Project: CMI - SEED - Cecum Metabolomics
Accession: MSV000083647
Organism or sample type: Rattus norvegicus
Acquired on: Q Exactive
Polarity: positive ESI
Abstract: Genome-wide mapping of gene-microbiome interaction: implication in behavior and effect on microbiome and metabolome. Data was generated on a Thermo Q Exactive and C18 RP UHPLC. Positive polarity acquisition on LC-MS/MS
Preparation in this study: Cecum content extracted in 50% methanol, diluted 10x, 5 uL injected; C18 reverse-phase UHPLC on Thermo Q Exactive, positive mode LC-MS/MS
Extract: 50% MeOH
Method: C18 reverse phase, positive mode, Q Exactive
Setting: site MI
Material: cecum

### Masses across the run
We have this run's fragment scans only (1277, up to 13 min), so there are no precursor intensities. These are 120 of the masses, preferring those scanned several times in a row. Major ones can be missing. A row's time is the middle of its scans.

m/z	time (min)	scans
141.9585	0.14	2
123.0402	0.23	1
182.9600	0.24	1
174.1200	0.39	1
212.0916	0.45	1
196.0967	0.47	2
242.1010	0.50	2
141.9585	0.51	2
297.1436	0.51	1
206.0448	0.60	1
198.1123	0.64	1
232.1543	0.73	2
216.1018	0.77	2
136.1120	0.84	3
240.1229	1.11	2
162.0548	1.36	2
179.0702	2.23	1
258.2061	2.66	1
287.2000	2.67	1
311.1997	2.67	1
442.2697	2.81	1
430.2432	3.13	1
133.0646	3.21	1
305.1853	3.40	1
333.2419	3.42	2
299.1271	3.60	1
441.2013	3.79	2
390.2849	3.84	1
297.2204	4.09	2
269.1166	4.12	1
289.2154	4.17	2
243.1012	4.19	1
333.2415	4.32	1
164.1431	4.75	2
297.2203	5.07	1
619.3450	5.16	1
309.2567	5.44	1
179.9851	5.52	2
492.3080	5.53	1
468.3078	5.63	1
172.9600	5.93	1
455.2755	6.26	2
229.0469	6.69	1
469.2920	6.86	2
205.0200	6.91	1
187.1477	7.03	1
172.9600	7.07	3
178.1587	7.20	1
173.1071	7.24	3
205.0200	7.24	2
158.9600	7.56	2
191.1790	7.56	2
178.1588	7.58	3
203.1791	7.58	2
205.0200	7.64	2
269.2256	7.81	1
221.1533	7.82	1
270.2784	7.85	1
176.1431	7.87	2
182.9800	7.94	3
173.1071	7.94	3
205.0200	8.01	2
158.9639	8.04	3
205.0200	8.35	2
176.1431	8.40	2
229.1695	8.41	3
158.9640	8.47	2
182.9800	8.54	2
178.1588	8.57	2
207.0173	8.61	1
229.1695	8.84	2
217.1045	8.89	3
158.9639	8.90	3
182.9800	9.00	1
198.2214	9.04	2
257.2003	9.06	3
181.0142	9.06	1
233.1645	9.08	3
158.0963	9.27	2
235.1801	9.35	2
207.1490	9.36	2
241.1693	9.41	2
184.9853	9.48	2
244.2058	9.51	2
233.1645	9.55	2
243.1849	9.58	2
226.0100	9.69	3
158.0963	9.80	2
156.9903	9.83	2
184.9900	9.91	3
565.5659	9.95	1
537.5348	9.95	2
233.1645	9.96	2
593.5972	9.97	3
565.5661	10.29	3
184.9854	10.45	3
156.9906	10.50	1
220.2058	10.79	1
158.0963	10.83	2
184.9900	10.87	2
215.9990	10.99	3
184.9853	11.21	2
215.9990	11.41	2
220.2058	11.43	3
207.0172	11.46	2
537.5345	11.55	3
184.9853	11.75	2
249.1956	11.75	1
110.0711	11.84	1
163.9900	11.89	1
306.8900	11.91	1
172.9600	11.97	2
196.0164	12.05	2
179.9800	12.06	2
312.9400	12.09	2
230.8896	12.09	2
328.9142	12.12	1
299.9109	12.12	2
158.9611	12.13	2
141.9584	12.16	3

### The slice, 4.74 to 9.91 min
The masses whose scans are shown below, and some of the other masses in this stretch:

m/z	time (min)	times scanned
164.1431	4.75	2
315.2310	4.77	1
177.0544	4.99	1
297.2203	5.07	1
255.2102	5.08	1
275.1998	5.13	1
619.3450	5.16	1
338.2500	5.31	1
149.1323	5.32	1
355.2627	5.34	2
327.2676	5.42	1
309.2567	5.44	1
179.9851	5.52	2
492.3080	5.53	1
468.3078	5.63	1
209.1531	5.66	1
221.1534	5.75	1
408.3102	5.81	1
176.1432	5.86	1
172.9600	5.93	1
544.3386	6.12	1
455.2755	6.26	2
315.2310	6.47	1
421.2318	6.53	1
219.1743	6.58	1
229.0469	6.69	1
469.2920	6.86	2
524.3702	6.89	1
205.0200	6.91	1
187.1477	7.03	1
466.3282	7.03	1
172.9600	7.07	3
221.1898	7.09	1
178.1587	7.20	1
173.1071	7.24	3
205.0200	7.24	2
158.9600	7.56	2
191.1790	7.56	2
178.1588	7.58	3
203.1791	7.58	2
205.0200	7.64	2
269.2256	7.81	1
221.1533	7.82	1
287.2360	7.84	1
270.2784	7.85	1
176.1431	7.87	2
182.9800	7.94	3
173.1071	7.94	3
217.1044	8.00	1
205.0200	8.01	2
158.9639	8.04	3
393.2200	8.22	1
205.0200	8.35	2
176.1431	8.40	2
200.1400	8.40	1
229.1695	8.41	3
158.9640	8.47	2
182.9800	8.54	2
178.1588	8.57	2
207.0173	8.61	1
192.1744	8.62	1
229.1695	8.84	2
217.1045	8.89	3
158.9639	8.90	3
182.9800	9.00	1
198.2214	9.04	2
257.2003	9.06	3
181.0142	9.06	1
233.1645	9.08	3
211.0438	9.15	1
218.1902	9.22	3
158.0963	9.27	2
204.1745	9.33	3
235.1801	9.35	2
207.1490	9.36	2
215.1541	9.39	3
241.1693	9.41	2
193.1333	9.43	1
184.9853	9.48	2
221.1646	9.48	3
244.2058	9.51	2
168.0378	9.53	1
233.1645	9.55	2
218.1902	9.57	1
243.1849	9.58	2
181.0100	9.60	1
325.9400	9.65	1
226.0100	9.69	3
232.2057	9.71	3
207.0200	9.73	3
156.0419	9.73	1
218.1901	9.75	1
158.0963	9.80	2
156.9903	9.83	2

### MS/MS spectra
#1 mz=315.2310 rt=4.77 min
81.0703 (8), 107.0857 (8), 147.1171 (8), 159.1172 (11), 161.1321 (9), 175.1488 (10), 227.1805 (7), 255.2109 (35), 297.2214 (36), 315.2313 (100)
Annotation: Ion formula C21H31O2+; adduct and structure open.
Peaks: m/z 81.0703 C6H9+; m/z 107.0857 C8H11+; m/z 147.1171 C11H15+; m/z 159.1172 C12H15+; m/z 161.1321 C12H17+; m/z 175.1488 C13H19+; m/z 255.2109 C19H27+; m/z 297.2214 C21H29O+; m/z 315.2313 C21H31O2+ (precursor)

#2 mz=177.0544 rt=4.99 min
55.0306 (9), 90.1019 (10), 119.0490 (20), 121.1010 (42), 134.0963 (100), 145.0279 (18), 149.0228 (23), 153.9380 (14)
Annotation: Ion formula probably C10H9O3+. The call may need more than this one scan.

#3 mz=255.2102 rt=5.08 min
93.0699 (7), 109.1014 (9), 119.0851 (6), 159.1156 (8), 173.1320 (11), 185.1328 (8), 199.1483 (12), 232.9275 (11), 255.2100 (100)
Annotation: Ion formula C19H27+; adduct and structure open.
Peaks: m/z 93.0699 C7H9+; m/z 109.1014 C8H13+; m/z 119.0851 C9H11+; m/z 173.1320 C13H17+; m/z 185.1328 C14H17+; m/z 199.1483 C15H19+; m/z 255.2100 C19H27+ (precursor)

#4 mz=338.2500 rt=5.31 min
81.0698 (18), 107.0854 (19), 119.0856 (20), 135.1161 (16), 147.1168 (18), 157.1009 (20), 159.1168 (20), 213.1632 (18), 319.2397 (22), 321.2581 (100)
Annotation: By mass alone: 147.1168 C11H15+, 135.1161 C10H15+, 119.0856 C9H11+, 107.0854 C8H11+, 81.0698 C6H9+.

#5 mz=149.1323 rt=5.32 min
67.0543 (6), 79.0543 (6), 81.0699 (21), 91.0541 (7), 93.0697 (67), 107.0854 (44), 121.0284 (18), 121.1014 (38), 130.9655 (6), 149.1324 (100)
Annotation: Ion formula C11H17+; adduct and structure open.
Peaks: m/z 67.0543 C5H7+; m/z 79.0543 C6H7+; m/z 81.0699 C6H9+; m/z 91.0541 C7H7+; m/z 93.0697 C7H9+; m/z 107.0854 C8H11+; m/z 121.1014 C9H13+; m/z 149.1324 C11H17+ (precursor)

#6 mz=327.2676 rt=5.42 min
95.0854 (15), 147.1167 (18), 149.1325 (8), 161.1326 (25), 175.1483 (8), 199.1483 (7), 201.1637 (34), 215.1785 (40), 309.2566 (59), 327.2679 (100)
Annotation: Ion formula C23H35O+; adduct and structure open.
Peaks: m/z 95.0854 C7H11+; m/z 147.1167 C11H15+; m/z 149.1325 C11H17+; m/z 161.1326 C12H17+; m/z 175.1483 C13H19+; m/z 199.1483 C15H19+; m/z 201.1637 C15H21+; m/z 215.1785 C16H23+; m/z 309.2566 C23H33+; m/z 327.2679 C23H35O+ (precursor)
Ranked candidates for C23H34O [M+H]+: C=C1C=CCC23CCC4C(CCC5CC(O)CCC54C)C2CCC13, p=0.07; C#CC(C)C1CCC2C3CC=C4CC(O)CCC4(C)C3CCC12C, p=0.06; CC1CC(O)CC2CCC3=C4CCC5CCCCC5C4=CCC3C12, p=0.03; none of these, p=0.84

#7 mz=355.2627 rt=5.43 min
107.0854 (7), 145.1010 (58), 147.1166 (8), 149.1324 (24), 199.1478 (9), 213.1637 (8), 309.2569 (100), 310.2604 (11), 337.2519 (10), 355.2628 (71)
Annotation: Ion formula C24H35O2+; adduct and structure open.
Peaks: m/z 107.0854 C8H11+; m/z 145.1010 C11H13+; m/z 147.1166 C11H15+; m/z 149.1324 C11H17+; m/z 199.1478 C15H19+; m/z 213.1637 C16H21+; m/z 309.2569 C23H33+; m/z 337.2519 C24H33O+; m/z 355.2628 C24H35O2+ (precursor)

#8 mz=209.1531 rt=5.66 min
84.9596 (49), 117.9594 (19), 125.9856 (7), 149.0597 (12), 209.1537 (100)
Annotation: Ion formula probably C13H21O2+.

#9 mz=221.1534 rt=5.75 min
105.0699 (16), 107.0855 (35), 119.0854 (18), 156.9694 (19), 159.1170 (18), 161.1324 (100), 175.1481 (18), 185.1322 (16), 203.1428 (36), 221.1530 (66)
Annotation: Ion formula C14H21O2+; adduct and structure open.
Peaks: m/z 105.0699 C8H9+; m/z 107.0855 C8H11+; m/z 119.0854 C9H11+; m/z 159.1170 C12H15+; m/z 161.1324 C12H17+; m/z 175.1481 C13H19+; m/z 185.1322 C14H17+; m/z 203.1428 C14H19O+; m/z 221.1530 C14H21O2+ (precursor)

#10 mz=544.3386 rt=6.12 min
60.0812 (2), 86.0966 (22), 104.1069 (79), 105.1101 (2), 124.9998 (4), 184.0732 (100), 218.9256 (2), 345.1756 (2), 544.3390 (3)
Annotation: lysophosphatidylcholine; LPC 20:4; C28H50NO7P; [M+H]+.
Peaks: m/z 86.0966 C5H12N+; m/z 104.1069 C5H14NO+; m/z 184.0732 C5H15NO4P+; m/z 544.3390 C28H51NO7P+ (precursor)

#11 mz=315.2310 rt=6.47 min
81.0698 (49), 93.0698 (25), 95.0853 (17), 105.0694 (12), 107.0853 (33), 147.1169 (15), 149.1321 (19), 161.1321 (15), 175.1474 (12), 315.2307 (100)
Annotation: Ion formula C21H31O2+; adduct and structure open.
Peaks: m/z 81.0698 C6H9+; m/z 93.0698 C7H9+; m/z 95.0853 C7H11+; m/z 105.0694 C8H9+; m/z 107.0853 C8H11+; m/z 147.1169 C11H15+; m/z 149.1321 C11H17+; m/z 161.1321 C12H17+; m/z 175.1474 C13H19+; m/z 315.2307 C21H31O2+ (precursor)

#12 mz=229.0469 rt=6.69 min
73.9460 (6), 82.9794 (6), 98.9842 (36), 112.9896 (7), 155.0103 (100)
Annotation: Likely formula C6H13O7P ([M+H]+, ion C6H14O7P+).
Peaks: m/z 98.9842 H4O4P+; m/z 155.0103 C3H8O5P+
Ranked candidates for C6H13O7P [M+H]+: O=P1(OC(CO)CO)OCC(O)CO1, p=0.11; O=P1(OCC(O)CO)OCC(O)CO1, p=0.05; none of these, p=0.84

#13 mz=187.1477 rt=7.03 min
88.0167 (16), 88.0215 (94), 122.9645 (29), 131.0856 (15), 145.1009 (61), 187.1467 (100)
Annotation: Ion formula C14H19+; adduct and structure open. A better scan would help confirm this.

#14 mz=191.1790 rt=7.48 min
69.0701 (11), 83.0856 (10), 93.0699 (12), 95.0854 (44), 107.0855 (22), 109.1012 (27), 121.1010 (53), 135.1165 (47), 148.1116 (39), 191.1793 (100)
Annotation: Ion formula C14H23+; adduct and structure open.
Peaks: m/z 69.0701 C5H9+; m/z 83.0856 C6H11+; m/z 93.0699 C7H9+; m/z 95.0854 C7H11+; m/z 107.0855 C8H11+; m/z 109.1012 C8H13+; m/z 121.1010 C9H13+; m/z 135.1165 C10H15+; m/z 191.1793 C14H23+ (precursor)

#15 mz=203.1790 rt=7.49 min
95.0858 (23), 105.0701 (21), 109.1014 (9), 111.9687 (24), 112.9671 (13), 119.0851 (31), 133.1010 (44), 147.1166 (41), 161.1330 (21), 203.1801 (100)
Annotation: Ion formula C15H23+; adduct and structure open.
Peaks: m/z 95.0858 C7H11+; m/z 105.0701 C8H9+; m/z 109.1014 C8H13+; m/z 119.0851 C9H11+; m/z 133.1010 C10H13+; m/z 147.1166 C11H15+; m/z 161.1330 C12H17+; m/z 203.1801 C15H23+ (precursor)

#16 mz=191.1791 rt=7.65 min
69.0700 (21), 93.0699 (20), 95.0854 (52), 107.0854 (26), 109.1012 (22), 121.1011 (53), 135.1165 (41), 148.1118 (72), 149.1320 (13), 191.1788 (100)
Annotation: Ion formula C14H23+; adduct and structure open.
Peaks: m/z 69.0700 C5H9+; m/z 93.0699 C7H9+; m/z 95.0854 C7H11+; m/z 107.0854 C8H11+; m/z 109.1012 C8H13+; m/z 121.1011 C9H13+; m/z 135.1165 C10H15+; m/z 149.1320 C11H17+; m/z 191.1788 C14H23+ (precursor)

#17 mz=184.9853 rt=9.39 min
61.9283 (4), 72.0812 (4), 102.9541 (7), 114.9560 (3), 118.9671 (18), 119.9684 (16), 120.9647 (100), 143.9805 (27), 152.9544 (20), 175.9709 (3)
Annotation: Likely inorganic or metal-containing ion.

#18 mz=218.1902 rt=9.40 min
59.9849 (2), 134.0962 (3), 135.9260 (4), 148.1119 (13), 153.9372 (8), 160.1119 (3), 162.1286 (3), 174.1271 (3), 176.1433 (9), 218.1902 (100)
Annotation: Ion formula probably C15H24N+.
Peaks: m/z 134.0962 C9H12N+; m/z 148.1119 C10H14N+; m/z 160.1119 C11H14N+; m/z 174.1271 C12H16N+; m/z 176.1433 C12H18N+; m/z 218.1902 C15H24N+ (precursor)
Ranked candidates for C15H23N [M+H]+: 3,5,5,8,8-pentamethyl-6,7-dihydronaphthalen-2-amine, Cc1cc2c(cc1N)C(C)(C)CCC2(C)C, p=0.21; Myrmicarin 217, CCCc1c(CC)c2n3c1CCC3CCC2, p=0.15; none of these, p=0.64

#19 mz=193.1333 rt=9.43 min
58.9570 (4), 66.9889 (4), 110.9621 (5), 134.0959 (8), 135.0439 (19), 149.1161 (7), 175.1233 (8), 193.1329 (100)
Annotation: Ion formula C11H17N2O+; adduct and structure open.

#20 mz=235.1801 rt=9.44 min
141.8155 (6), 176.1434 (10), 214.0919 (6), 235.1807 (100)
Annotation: Likely formula C14H22N2O ([M+H]+, ion C14H23N2O+).

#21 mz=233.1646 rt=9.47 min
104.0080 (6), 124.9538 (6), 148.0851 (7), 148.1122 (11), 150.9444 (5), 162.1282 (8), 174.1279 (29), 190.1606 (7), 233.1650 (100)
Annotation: Ion formula C14H21N2O+; adduct and structure open. A better scan would help confirm this.
Peaks: m/z 148.1122 C10H14N+; m/z 162.1282 C11H16N+; m/z 174.1279 C12H16N+; m/z 233.1650 C14H21N2O+ (precursor)

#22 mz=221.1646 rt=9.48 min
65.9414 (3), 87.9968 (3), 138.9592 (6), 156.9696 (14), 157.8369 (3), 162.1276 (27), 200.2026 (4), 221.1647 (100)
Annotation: Ion formula C13H21N2O+; adduct and structure open. A better scan would help confirm this.

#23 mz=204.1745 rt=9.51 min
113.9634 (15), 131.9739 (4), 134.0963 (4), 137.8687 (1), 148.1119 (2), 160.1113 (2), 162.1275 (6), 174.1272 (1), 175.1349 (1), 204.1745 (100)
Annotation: Ion formula probably C14H22N+.

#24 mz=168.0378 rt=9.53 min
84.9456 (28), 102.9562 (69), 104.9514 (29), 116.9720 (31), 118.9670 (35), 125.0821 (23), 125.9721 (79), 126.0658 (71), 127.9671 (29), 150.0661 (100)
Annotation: Not annotated.

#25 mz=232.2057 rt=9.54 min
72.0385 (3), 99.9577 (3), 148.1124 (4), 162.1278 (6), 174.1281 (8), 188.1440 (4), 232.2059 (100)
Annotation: Likely formula C16H25N ([M+H]+, ion C16H26N+).
Peaks: m/z 148.1124 C10H14N+; m/z 162.1278 C11H16N+; m/z 174.1281 C12H16N+; m/z 188.1440 C13H18N+; m/z 232.2059 C16H26N+ (precursor)

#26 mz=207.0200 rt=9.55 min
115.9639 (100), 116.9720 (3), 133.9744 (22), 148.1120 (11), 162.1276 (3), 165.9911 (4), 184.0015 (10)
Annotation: Likely inorganic or metal-containing ion. A better scan would help confirm this.

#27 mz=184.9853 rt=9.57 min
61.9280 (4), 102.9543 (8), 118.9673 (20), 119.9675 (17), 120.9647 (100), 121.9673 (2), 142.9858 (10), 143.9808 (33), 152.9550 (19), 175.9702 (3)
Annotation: Likely inorganic or metal-containing ion.

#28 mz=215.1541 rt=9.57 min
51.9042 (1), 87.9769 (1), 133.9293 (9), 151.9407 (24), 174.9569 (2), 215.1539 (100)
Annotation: Likely inorganic or metal-containing ion.

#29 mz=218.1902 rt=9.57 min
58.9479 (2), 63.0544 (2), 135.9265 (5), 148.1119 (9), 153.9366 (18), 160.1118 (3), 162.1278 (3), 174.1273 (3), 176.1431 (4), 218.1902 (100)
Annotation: Ion formula probably C15H24N+.

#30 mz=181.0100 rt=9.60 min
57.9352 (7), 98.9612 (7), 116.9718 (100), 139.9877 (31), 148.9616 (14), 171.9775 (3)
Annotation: Likely inorganic or metal-containing ion.

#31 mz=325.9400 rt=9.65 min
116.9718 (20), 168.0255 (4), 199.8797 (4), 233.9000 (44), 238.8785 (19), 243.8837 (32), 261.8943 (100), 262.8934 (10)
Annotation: Likely inorganic or metal-containing ion.

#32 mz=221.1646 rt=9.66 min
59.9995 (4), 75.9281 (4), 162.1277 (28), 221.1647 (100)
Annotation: Likely formula C13H20N2O ([M+H]+, ion C13H21N2O+).
Peaks: m/z 162.1277 C11H16N+; m/z 221.1647 C13H21N2O+ (precursor)

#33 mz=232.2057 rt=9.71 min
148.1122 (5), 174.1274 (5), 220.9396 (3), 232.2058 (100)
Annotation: Likely formula C16H25N ([M+H]+, ion C16H26N+).
Peaks: m/z 148.1122 C10H14N+; m/z 174.1274 C12H16N+; m/z 232.2058 C16H26N+ (precursor)

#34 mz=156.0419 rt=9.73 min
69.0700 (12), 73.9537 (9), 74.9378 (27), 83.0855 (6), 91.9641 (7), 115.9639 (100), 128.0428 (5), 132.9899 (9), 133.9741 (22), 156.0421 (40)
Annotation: Likely inorganic or metal-containing ion.

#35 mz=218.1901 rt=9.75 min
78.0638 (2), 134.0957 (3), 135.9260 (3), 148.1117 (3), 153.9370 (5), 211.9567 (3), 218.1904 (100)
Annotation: Ion formula probably C15H24N+.

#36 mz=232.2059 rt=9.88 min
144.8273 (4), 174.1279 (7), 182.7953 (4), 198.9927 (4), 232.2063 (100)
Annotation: Likely formula C16H25N ([M+H]+, ion C16H26N+).

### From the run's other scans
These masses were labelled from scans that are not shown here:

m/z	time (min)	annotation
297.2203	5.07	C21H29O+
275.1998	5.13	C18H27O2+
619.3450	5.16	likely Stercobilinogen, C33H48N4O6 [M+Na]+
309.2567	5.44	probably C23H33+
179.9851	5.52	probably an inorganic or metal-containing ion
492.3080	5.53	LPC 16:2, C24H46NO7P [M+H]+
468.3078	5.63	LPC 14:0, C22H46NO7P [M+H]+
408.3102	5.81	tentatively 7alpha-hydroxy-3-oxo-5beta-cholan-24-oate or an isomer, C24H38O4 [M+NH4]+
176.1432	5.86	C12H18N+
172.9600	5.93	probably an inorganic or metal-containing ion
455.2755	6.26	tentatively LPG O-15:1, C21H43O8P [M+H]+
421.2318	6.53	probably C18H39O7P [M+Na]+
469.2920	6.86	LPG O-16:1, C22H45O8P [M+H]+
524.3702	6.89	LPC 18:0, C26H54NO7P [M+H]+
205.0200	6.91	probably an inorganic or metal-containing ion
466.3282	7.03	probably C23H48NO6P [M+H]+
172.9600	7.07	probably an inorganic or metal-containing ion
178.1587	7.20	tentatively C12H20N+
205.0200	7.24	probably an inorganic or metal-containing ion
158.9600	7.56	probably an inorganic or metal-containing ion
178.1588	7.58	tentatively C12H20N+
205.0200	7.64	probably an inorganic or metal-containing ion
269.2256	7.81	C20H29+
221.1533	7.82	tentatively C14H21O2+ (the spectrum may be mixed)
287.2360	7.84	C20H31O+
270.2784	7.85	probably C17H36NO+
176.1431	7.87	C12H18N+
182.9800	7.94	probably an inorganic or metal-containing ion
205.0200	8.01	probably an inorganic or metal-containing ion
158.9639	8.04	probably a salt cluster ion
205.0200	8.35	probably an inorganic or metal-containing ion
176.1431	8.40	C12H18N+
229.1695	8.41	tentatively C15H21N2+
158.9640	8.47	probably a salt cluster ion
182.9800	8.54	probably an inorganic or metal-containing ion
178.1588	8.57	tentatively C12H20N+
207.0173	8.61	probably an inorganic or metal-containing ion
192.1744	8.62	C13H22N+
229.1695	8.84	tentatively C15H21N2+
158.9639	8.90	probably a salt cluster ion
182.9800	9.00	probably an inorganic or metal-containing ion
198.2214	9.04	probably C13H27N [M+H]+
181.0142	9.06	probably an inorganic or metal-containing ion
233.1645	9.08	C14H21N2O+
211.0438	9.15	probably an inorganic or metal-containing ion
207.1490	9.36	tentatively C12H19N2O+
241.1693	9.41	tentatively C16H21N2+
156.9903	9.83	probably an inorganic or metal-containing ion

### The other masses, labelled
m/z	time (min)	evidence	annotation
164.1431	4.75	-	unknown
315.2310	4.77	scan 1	C21H31O2+
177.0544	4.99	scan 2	tentatively C10H9O3+
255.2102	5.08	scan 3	C19H27+
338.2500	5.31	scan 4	unknown
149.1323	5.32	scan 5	C11H17+
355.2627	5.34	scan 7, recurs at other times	C24H35O2+ (perhaps background, or a peak's tail)
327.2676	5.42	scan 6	C23H35O+
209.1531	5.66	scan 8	tentatively C13H21O2+
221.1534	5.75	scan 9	C14H21O2+
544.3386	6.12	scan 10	LPC 20:4, C28H50NO7P [M+H]+
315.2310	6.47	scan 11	C21H31O2+
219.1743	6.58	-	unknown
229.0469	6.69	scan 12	probably C6H13O7P [M+H]+
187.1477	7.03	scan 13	probably C14H19+
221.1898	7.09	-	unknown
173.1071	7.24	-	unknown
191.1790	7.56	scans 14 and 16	C14H23+
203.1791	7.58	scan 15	C15H23+
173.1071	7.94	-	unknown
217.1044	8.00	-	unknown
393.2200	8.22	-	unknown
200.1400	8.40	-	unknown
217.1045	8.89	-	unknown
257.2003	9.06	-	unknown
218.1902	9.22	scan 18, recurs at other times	tentatively C15H24N+ (perhaps background, or a peak's tail)
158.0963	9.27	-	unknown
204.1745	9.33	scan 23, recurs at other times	tentatively C14H22N+ (perhaps background, or a peak's tail)
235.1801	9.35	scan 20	probably C14H22N2O [M+H]+
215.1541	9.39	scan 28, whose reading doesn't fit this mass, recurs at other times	unknown (perhaps background, or a peak's tail)
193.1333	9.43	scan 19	probably C11H17N2O+
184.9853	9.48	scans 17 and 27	probably an inorganic or metal-containing ion
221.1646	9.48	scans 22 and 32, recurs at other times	probably C13H20N2O [M+H]+ (perhaps background, or a peak's tail)
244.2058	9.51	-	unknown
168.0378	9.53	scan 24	unknown
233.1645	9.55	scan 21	probably C14H21N2O+
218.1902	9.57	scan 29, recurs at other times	tentatively C15H24N+ (perhaps background, or a peak's tail)
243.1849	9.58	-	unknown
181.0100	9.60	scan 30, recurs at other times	probably an inorganic or metal-containing ion (perhaps background, or a peak's tail)
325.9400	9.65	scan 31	probably an inorganic or metal-containing ion
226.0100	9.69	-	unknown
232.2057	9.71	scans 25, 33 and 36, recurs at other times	probably C16H25N [M+H]+ (perhaps background, or a peak's tail)
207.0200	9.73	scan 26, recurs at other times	probably an inorganic or metal-containing ion (perhaps background, or a peak's tail)
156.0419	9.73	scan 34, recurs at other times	probably an inorganic or metal-containing ion (perhaps background, or a peak's tail)
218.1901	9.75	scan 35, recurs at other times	tentatively C15H24N+ (perhaps background, or a peak's tail)
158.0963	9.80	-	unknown